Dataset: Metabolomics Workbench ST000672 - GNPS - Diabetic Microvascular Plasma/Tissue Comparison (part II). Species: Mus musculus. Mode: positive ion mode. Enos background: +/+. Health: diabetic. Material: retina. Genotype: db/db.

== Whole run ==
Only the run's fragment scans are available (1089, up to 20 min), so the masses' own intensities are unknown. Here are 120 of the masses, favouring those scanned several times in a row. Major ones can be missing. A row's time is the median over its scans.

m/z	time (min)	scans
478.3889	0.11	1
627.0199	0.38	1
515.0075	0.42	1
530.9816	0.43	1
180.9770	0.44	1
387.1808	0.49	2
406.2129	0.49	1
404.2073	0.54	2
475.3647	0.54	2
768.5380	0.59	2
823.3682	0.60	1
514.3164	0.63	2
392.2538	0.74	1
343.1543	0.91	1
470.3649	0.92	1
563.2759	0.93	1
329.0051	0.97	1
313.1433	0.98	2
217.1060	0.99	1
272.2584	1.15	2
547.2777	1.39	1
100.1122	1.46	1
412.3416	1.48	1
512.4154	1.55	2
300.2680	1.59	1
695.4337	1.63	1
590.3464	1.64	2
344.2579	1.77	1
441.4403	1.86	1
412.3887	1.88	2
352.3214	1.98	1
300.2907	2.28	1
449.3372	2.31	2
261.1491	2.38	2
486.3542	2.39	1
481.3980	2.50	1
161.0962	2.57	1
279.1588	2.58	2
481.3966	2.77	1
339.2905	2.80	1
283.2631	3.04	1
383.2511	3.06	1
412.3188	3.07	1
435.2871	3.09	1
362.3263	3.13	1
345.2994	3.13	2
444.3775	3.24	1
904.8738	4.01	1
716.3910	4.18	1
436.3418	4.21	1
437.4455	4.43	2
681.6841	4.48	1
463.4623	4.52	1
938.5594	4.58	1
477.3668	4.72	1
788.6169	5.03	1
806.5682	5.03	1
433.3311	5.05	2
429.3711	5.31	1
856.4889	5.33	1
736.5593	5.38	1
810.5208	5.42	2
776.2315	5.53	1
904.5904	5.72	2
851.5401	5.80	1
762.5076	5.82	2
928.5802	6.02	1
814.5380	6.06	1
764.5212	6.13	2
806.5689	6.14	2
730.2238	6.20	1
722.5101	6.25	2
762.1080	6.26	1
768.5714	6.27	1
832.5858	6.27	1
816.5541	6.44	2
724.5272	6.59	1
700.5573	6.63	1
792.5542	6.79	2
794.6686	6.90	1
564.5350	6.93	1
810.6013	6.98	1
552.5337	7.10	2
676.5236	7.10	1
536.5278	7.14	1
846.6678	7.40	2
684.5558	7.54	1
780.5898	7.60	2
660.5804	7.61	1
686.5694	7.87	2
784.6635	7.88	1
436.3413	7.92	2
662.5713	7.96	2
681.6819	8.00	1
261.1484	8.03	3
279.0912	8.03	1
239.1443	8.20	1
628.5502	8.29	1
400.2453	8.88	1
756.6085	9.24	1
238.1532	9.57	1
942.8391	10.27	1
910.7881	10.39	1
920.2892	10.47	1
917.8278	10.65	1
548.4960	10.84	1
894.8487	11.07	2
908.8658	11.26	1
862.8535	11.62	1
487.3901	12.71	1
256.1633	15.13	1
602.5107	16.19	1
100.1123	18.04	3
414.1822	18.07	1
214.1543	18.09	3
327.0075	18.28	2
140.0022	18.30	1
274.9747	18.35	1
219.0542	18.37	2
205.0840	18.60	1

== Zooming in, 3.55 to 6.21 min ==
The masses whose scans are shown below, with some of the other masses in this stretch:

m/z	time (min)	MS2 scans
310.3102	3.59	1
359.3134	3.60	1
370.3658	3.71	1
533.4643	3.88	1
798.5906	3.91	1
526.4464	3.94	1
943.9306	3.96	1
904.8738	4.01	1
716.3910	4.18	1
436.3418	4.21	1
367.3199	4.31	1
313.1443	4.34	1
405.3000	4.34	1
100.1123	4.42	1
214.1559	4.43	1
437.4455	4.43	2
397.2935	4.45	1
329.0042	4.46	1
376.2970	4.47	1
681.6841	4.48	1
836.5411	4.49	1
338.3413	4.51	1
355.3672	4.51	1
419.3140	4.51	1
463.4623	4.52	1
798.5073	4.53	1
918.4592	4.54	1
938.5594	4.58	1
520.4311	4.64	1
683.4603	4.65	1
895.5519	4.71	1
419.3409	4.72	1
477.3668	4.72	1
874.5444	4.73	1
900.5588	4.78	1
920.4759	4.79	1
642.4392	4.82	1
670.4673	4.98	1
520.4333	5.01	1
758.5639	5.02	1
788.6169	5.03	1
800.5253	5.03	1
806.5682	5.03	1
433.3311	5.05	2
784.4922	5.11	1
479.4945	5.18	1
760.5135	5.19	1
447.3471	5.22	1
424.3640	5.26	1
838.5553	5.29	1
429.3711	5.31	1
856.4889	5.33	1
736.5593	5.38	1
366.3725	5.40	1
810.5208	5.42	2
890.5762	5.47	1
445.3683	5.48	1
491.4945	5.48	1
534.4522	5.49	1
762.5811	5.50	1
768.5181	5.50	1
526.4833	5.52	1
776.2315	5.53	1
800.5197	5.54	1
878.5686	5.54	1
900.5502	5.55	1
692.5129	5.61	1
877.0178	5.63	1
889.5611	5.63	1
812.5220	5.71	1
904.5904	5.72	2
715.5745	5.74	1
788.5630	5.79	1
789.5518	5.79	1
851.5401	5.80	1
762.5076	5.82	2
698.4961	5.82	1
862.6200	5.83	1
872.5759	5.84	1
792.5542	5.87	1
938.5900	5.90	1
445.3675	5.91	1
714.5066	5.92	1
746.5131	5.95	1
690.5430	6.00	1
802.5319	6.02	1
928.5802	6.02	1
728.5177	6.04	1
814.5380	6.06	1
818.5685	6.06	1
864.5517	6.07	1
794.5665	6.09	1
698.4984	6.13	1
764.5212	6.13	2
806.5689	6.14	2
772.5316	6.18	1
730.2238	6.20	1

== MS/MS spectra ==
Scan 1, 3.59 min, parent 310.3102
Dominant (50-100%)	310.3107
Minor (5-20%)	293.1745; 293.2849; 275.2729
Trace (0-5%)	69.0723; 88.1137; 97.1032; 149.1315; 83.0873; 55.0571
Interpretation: Ion formula probably C20H40NO+. A better scan would help confirm this.

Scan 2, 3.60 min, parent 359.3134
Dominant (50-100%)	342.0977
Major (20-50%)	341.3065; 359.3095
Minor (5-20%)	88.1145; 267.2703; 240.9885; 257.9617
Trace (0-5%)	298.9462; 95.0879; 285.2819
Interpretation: The ion is C21H43O4+.

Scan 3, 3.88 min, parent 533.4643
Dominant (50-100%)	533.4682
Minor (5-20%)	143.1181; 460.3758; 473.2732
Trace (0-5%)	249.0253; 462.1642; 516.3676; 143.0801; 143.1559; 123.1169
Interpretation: Low-mass fragments fit 123.1169 C9H15+.

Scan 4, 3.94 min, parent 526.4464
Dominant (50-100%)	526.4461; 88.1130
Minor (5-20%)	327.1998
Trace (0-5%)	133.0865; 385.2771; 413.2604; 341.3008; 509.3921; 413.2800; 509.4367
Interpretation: Low-mass fragments fit 133.0865 C6H13O3+, 88.1130 C5H14N+. Formula candidates: C31H60NO5+, score 0.43.

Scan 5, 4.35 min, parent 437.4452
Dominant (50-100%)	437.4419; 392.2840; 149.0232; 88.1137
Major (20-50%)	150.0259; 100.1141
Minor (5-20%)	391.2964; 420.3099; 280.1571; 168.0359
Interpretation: Ion formula probably C28H57N2O+. A better scan would help confirm this. Much of the strong signal is not assigned to this ion.

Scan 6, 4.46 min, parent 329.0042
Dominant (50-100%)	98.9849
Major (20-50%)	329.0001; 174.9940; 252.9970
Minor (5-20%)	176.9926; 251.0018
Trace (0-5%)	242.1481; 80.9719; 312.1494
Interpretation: Ion formula probably C9H19Cl3O4P+. The selected precursor is its M+2 isotope peak.

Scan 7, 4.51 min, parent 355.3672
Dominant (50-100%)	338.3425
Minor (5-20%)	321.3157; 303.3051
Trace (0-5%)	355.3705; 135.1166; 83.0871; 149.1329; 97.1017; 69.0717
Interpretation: Ion formula probably C22H47N2O+.
Assigned peaks:
338.3425: C22H44NO+ (loss of NH3)
355.3705: C22H47N2O+ (precursor)

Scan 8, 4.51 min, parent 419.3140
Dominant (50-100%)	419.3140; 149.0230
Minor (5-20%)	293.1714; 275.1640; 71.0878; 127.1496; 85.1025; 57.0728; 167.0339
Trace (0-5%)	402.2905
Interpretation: The ion is C26H43O4+. A better scan would help confirm this.
Assigned peaks:
149.0230: C8H5O3+
167.0339: C8H7O4+
275.1640: C17H23O3+
419.3140: C26H43O4+ (precursor)

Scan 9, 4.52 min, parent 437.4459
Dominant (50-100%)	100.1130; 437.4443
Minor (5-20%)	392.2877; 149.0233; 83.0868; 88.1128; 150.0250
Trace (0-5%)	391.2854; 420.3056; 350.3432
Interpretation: Ion C28H57N2O+, likely [M+H]+ of C28H56N2O; structure open.
Assigned peaks:
88.1128: C5H14N+
100.1130: C6H14N+
350.3432: C23H44NO+ (loss of C5H13N)
437.4443: C28H57N2O+ (precursor)

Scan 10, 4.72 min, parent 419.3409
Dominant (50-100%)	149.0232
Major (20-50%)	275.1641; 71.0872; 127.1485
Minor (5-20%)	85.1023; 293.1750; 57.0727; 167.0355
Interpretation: Low-mass fragments fit 127.1485 C9H19+, 85.1023 C6H13+.

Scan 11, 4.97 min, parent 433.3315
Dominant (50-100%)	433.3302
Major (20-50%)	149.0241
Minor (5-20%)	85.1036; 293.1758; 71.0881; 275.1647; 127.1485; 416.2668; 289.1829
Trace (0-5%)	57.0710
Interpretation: Ion C27H45O4+, likely [M+H]+ of C27H44O4; structure open. Likely class: Benzene and substituted derivatives. A better scan would help confirm this.
Assigned peaks:
57.0710: C4H9+
127.1485: C9H19+
149.0241: C8H5O3+
275.1647: C17H23O3+
293.1758: C17H25O4+
433.3302: C27H45O4+ (precursor)

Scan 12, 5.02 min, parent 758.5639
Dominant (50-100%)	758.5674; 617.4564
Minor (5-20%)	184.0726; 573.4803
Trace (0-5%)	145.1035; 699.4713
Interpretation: Ion C42H81NO8P+, likely [M+H]+ of C42H80NO8P; structure open. Likely class: Glycerophospholipids. A better scan would help confirm this.
Assigned peaks:
184.0726: C5H15NO4P+
617.4564: C34H66O7P+
758.5674: C42H81NO8P+ (precursor)

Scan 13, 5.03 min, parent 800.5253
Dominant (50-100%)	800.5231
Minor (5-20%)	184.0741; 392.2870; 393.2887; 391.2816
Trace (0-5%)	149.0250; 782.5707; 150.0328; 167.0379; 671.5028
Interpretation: Fragments are those of a phosphatidylcholine. Mass fits PC 38:9, C46H74NO8P, as [M+H]+.
Assigned peaks:
184.0741: C5H15NO4P+
393.2887: C23H39NO4+•
800.5231: C46H75NO8P+ (precursor)

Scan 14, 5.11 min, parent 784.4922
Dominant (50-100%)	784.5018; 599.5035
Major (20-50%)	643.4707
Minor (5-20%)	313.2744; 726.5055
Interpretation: phosphatidylethanolamine; PE 40:10; C45H70NO8P; [M+H]+. Sum composition; the individual chains are not resolved.
Assigned peaks:
313.2744: C19H37O3+
599.5035: C39H67O4+

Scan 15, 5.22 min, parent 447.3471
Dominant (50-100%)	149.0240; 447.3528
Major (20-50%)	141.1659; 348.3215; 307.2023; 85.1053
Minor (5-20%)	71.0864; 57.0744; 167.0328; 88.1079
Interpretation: Low-mass fragments fit 71.0864 C5H11+. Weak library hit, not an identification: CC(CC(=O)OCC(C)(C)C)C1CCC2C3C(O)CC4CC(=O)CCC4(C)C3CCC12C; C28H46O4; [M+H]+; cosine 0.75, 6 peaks.

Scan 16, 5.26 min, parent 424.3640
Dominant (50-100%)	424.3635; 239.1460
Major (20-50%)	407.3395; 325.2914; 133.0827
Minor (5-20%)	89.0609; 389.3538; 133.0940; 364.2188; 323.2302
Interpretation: Ion formula probably C22H50NO6+. A better scan would help confirm this.

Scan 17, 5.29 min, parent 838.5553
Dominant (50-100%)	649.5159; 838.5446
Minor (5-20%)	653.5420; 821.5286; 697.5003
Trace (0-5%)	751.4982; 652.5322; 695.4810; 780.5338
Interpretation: phosphatidylglycerol (or its isomer BMP); PG 40:7; C46H77O10P; [M+NH4]+. Sum composition; the individual chains are not resolved.
Assigned peaks:
821.5286: C46H78O10P+ (loss of NH3)

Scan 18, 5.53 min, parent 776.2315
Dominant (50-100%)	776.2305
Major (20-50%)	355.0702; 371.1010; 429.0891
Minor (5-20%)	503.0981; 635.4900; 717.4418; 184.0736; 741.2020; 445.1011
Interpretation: Reads as siloxane background ion. A better scan would help confirm this.

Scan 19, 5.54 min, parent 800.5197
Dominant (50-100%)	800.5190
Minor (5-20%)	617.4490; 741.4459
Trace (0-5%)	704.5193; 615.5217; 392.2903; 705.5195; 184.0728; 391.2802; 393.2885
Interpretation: Tentatively the lipid PC 36:6 (C44H76NO8P, [M+Na]+).
Assigned peaks:
391.2802: C22H40NaO4+
741.4459: C41H67NaO8P+ (loss of C3H9N)
800.5190: C44H76NNaO8P+ (precursor)

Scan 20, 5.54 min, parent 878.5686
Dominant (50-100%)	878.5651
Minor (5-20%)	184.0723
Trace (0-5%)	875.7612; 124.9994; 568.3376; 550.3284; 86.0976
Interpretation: phosphatidylcholine; PC 44:12; C52H80NO8P; [M+H]+.
Assigned peaks:
124.9994: C2H6O4P+
184.0723: C5H15NO4P+
550.3284: C30H49NO6P+
568.3376: C30H51NO7P+
878.5651: C52H81NO8P+ (precursor)

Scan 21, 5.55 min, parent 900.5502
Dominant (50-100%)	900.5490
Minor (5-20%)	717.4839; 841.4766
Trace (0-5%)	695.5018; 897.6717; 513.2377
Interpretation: Comes out with scan 20, and together they fit one molecule, C52H80NO8P, as [M+H]+ there and [M+Na]+ here. Probably PC 44:12, C52H80NO8P, as [M+Na]+. Another ion of the same compound would help confirm this.
Assigned peaks:
841.4766: C49H71NaO8P+ (loss of C3H9N)
900.5490: C52H80NNaO8P+ (precursor)

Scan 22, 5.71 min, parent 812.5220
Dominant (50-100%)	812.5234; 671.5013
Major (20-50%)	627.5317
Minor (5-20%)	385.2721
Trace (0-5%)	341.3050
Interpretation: Ion formula probably C47H75NO8P+.

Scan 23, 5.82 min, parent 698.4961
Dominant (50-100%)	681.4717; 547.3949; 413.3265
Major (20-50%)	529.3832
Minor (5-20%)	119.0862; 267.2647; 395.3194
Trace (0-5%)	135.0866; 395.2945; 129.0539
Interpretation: Ion formula probably C42H68NO7+.
Assigned peaks:
119.0862: C9H11+
413.3265: C24H45O5+
681.4717: C42H65O7+ (loss of NH3)
Chance of each structure for C42H64O7 [M+NH4]+:
CCCCCCCCCCCCCCCCCC(=O)OCC(O)C1OC(c2ccc(C)c(C)c2)OC2COC(c3ccc(C)c(C)c3)OC21 0.23
none of these 0.77

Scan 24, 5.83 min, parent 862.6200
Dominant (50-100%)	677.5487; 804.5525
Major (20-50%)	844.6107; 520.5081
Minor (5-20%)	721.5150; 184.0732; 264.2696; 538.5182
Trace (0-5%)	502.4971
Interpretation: Ion C46H88NO13+, likely [M+H]+ of C46H87NO13; structure open. Likely class: Sphingolipids.
Assigned peaks:
264.2696: C18H34N+
502.4971: C34H64NO+
520.5081: C34H66NO2+
538.5182: C34H68NO3+
721.5150: C38H73O12+
804.5525: C42H78NO13+ (loss of C4H10)
844.6107: C46H86NO12+ (loss of H2O)

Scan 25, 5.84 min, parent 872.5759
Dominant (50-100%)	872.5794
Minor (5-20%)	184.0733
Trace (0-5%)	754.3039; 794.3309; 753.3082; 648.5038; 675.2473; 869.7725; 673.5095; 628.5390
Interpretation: Probably PC 42:9;O, C50H82NO9P, as [M+H]+.
Assigned peaks:
184.0733: C5H15NO4P+
872.5794: C50H83NO9P+ (precursor)

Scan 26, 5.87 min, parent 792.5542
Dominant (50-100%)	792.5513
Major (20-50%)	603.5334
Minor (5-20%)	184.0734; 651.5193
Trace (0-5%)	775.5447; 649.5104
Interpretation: Ion formula probably C45H79NO8P+.
Assigned peaks:
184.0734: C5H15NO4P+
603.5334: C39H71O4+
792.5513: C45H79NO8P+ (precursor)

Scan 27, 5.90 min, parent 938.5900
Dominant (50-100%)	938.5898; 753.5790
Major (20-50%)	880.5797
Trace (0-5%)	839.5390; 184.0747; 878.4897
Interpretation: The ion is C54H85NO10P+.

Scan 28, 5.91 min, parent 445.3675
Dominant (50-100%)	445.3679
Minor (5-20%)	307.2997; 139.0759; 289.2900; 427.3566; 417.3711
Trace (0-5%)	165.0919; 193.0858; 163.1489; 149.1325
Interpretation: The ion is C29H49O3+.
Assigned peaks:
139.0759: C8H11O2+
149.1325: C11H17+
163.1489: C12H19+
165.0919: C10H13O2+
193.0858: C11H13O3+
289.2900: C21H37+
307.2997: C21H39O+
417.3711: C28H49O2+ (loss of CO)
427.3566: C29H47O2+ (loss of H2O)
445.3679: C29H49O3+ (precursor)

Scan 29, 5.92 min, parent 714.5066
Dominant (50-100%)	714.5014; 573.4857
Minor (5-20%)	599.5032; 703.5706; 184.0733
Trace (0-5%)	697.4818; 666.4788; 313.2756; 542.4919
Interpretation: Level 4: C39H73NO8P+.
Assigned peaks:
184.0733: C5H15NO4P+
573.4857: C37H65O4+
697.4818: C39H70O8P+ (loss of NH3)
714.5014: C39H73NO8P+ (precursor)

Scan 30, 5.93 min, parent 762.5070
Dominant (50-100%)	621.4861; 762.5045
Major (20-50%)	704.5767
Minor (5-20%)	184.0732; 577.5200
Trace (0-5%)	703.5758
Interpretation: The ion is C43H73NO8P+.

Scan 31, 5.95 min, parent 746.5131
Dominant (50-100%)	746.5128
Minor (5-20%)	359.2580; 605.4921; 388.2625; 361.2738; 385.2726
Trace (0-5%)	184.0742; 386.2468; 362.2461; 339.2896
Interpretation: The ion is C43H73NO7P+. Likely class: Glycerophospholipids.
Assigned peaks:
184.0742: C5H15NO4P+
339.2896: C21H39O3+
359.2580: C23H35O3+
361.2738: C23H37O3+
746.5128: C43H73NO7P+ (precursor)

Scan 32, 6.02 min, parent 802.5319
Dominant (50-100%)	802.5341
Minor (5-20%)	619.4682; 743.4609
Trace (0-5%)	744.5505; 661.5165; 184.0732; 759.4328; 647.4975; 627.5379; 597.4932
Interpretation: Ion formula probably C44H78NNaO8P+. Likely class: Glycerophospholipids.
Assigned peaks:
627.5379: C41H71O4+
661.5165: C42H70NaO4+
743.4609: C41H69NaO8P+ (loss of C3H9N)
802.5341: C44H78NNaO8P+ (precursor)

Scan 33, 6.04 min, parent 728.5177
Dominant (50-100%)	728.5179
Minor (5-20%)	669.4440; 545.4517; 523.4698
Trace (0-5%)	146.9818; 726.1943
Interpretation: Ion C38H76NNaO8P+, likely [M+Na]+ of C38H76NO8P; structure open. Likely class: Glycerophospholipids.
Assigned peaks:
146.9818: C2H5NaO4P+
669.4440: C35H67NaO8P+ (loss of C3H9N)
728.5179: C38H76NNaO8P+ (precursor)

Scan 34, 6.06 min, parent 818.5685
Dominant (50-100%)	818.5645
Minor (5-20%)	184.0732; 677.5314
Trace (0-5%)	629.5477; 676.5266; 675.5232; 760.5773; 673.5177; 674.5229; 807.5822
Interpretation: Ion formula probably C47H81NO8P+.
Assigned peaks:
184.0732: C5H15NO4P+
629.5477: C41H73O4+
818.5645: C47H81NO8P+ (precursor)

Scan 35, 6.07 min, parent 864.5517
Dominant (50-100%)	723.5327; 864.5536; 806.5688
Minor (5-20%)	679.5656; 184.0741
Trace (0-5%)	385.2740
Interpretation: Ion formula probably C51H79NO8P+.

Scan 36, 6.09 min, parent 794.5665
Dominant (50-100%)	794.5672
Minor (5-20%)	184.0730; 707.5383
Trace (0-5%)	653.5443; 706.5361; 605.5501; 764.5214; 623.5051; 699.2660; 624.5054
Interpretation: The ion is C45H81NO8P+. Likely class: Glycerophospholipids.
Assigned peaks:
184.0730: C5H15NO4P+
605.5501: C39H73O4+
707.5383: C42H76O6P+ (loss of C3H5NO2)
764.5214: C43H75NO8P+ (loss of C2H6)
794.5672: C45H81NO8P+ (precursor)

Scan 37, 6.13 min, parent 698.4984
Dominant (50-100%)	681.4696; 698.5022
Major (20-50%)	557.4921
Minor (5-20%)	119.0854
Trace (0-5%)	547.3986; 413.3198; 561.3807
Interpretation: Ion formula probably C42H68NO7+.
Assigned peaks:
119.0854: C9H11+
547.3986: C33H55O6+
557.4921: C37H65O3+
681.4696: C42H65O7+ (loss of NH3)
698.5022: C42H68NO7+ (precursor)
Chance of each structure for C42H64O7 [M+NH4]+:
CCCCCCCCCCCCCCCCCC(=O)OCC(O)C1OC(c2ccc(C)c(C)c2)OC2COC(c3ccc(C)c(C)c3)OC21 0.14
none of these 0.86

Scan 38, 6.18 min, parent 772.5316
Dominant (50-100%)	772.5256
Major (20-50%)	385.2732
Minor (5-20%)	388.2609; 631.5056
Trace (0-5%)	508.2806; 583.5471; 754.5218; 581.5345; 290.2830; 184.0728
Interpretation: Probably PE O-40:9, C45H74NO7P, as [M+H]+.
Assigned peaks:
388.2609: C20H39NO4P+
508.2806: C27H43NO6P+
583.5471: C40H71O2+
772.5256: C45H75NO7P+ (precursor)

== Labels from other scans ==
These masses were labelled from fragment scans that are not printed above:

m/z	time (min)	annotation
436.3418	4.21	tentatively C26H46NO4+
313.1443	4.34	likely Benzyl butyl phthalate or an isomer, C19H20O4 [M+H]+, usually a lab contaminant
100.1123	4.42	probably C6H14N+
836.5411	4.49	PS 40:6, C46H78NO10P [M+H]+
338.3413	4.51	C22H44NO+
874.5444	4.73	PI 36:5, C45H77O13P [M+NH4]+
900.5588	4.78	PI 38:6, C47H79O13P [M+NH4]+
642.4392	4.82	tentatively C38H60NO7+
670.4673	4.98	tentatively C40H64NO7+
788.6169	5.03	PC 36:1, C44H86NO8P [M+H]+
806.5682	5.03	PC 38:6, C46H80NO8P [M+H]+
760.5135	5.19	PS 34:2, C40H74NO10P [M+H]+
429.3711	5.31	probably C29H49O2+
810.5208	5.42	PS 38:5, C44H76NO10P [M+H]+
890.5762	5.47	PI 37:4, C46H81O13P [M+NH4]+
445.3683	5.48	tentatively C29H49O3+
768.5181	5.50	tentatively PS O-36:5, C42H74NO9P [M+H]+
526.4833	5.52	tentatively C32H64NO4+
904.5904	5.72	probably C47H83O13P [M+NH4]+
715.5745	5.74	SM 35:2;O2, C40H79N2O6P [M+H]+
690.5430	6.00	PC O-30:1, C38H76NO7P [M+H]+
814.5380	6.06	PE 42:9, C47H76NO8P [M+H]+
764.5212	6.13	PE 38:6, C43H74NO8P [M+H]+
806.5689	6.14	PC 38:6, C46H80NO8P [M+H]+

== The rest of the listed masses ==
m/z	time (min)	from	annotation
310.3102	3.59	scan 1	tentatively C20H40NO+
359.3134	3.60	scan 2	probably C21H43O4+
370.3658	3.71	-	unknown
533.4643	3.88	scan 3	unknown
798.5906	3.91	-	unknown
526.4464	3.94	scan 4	unknown
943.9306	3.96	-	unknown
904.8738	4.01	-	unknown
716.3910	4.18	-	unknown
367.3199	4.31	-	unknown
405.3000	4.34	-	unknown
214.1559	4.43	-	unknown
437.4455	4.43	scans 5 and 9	probably C28H56N2O [M+H]+
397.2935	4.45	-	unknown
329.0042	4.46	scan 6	perhaps an isotope peak of C9H19Cl3O4P+
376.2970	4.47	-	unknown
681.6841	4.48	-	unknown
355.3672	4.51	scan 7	tentatively C22H47N2O+
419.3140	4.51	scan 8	probably C26H43O4+
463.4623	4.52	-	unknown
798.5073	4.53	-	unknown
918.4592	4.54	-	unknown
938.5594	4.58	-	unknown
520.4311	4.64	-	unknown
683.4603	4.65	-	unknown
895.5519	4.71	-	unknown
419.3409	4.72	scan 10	unknown
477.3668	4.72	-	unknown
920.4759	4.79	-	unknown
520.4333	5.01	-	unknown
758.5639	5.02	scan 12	probably C42H80NO8P [M+H]+
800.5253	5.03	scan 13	PC 38:9, C46H74NO8P [M+H]+
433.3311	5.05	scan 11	probably C27H44O4 [M+H]+
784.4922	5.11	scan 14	PE 40:10, C45H70NO8P [M+H]+
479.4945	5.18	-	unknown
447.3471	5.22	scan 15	unknown
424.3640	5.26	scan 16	tentatively C22H50NO6+
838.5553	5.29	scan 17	PG 40:7 or its isomer BMP, C46H77O10P [M+NH4]+
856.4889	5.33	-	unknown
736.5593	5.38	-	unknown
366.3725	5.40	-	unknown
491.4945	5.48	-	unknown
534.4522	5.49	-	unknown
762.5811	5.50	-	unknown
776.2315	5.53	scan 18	probably a siloxane background ion
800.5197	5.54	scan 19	tentatively PC 36:6, C44H76NO8P [M+Na]+
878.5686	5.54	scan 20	PC 44:12, C52H80NO8P [M+H]+
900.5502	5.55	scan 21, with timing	probably [M+Na]+ of the molecule that gives 878.5686 (PC 44:12)
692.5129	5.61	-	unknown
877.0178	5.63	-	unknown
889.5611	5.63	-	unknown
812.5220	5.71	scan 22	tentatively C47H75NO8P+
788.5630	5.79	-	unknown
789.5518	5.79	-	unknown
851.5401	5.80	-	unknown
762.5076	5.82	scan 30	probably C43H73NO8P+
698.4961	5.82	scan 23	tentatively C42H68NO7+
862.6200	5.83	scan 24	probably C46H87NO13 [M+H]+
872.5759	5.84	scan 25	likely PC 42:9;O, C50H82NO9P [M+H]+
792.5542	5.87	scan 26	tentatively C45H79NO8P+
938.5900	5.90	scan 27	probably C54H85NO10P+
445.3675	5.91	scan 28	C29H49O3+
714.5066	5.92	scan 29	C39H73NO8P+
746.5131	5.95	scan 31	C43H73NO7P+
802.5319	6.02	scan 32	tentatively C44H78NNaO8P+
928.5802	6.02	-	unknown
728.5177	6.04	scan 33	probably C38H76NO8P [M+Na]+
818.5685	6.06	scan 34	tentatively C47H81NO8P+
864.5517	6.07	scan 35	tentatively C51H79NO8P+
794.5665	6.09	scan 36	C45H81NO8P+
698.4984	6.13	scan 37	tentatively C42H68NO7+
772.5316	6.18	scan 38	likely PE O-40:9, C45H74NO7P [M+H]+
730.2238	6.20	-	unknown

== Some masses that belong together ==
- At 5.54 min, 2 masses probably come from one molecule, PC 44:12 (C52H80NO8P): 878.5686 [M+H]+ and 900.5502 [M+Na]+.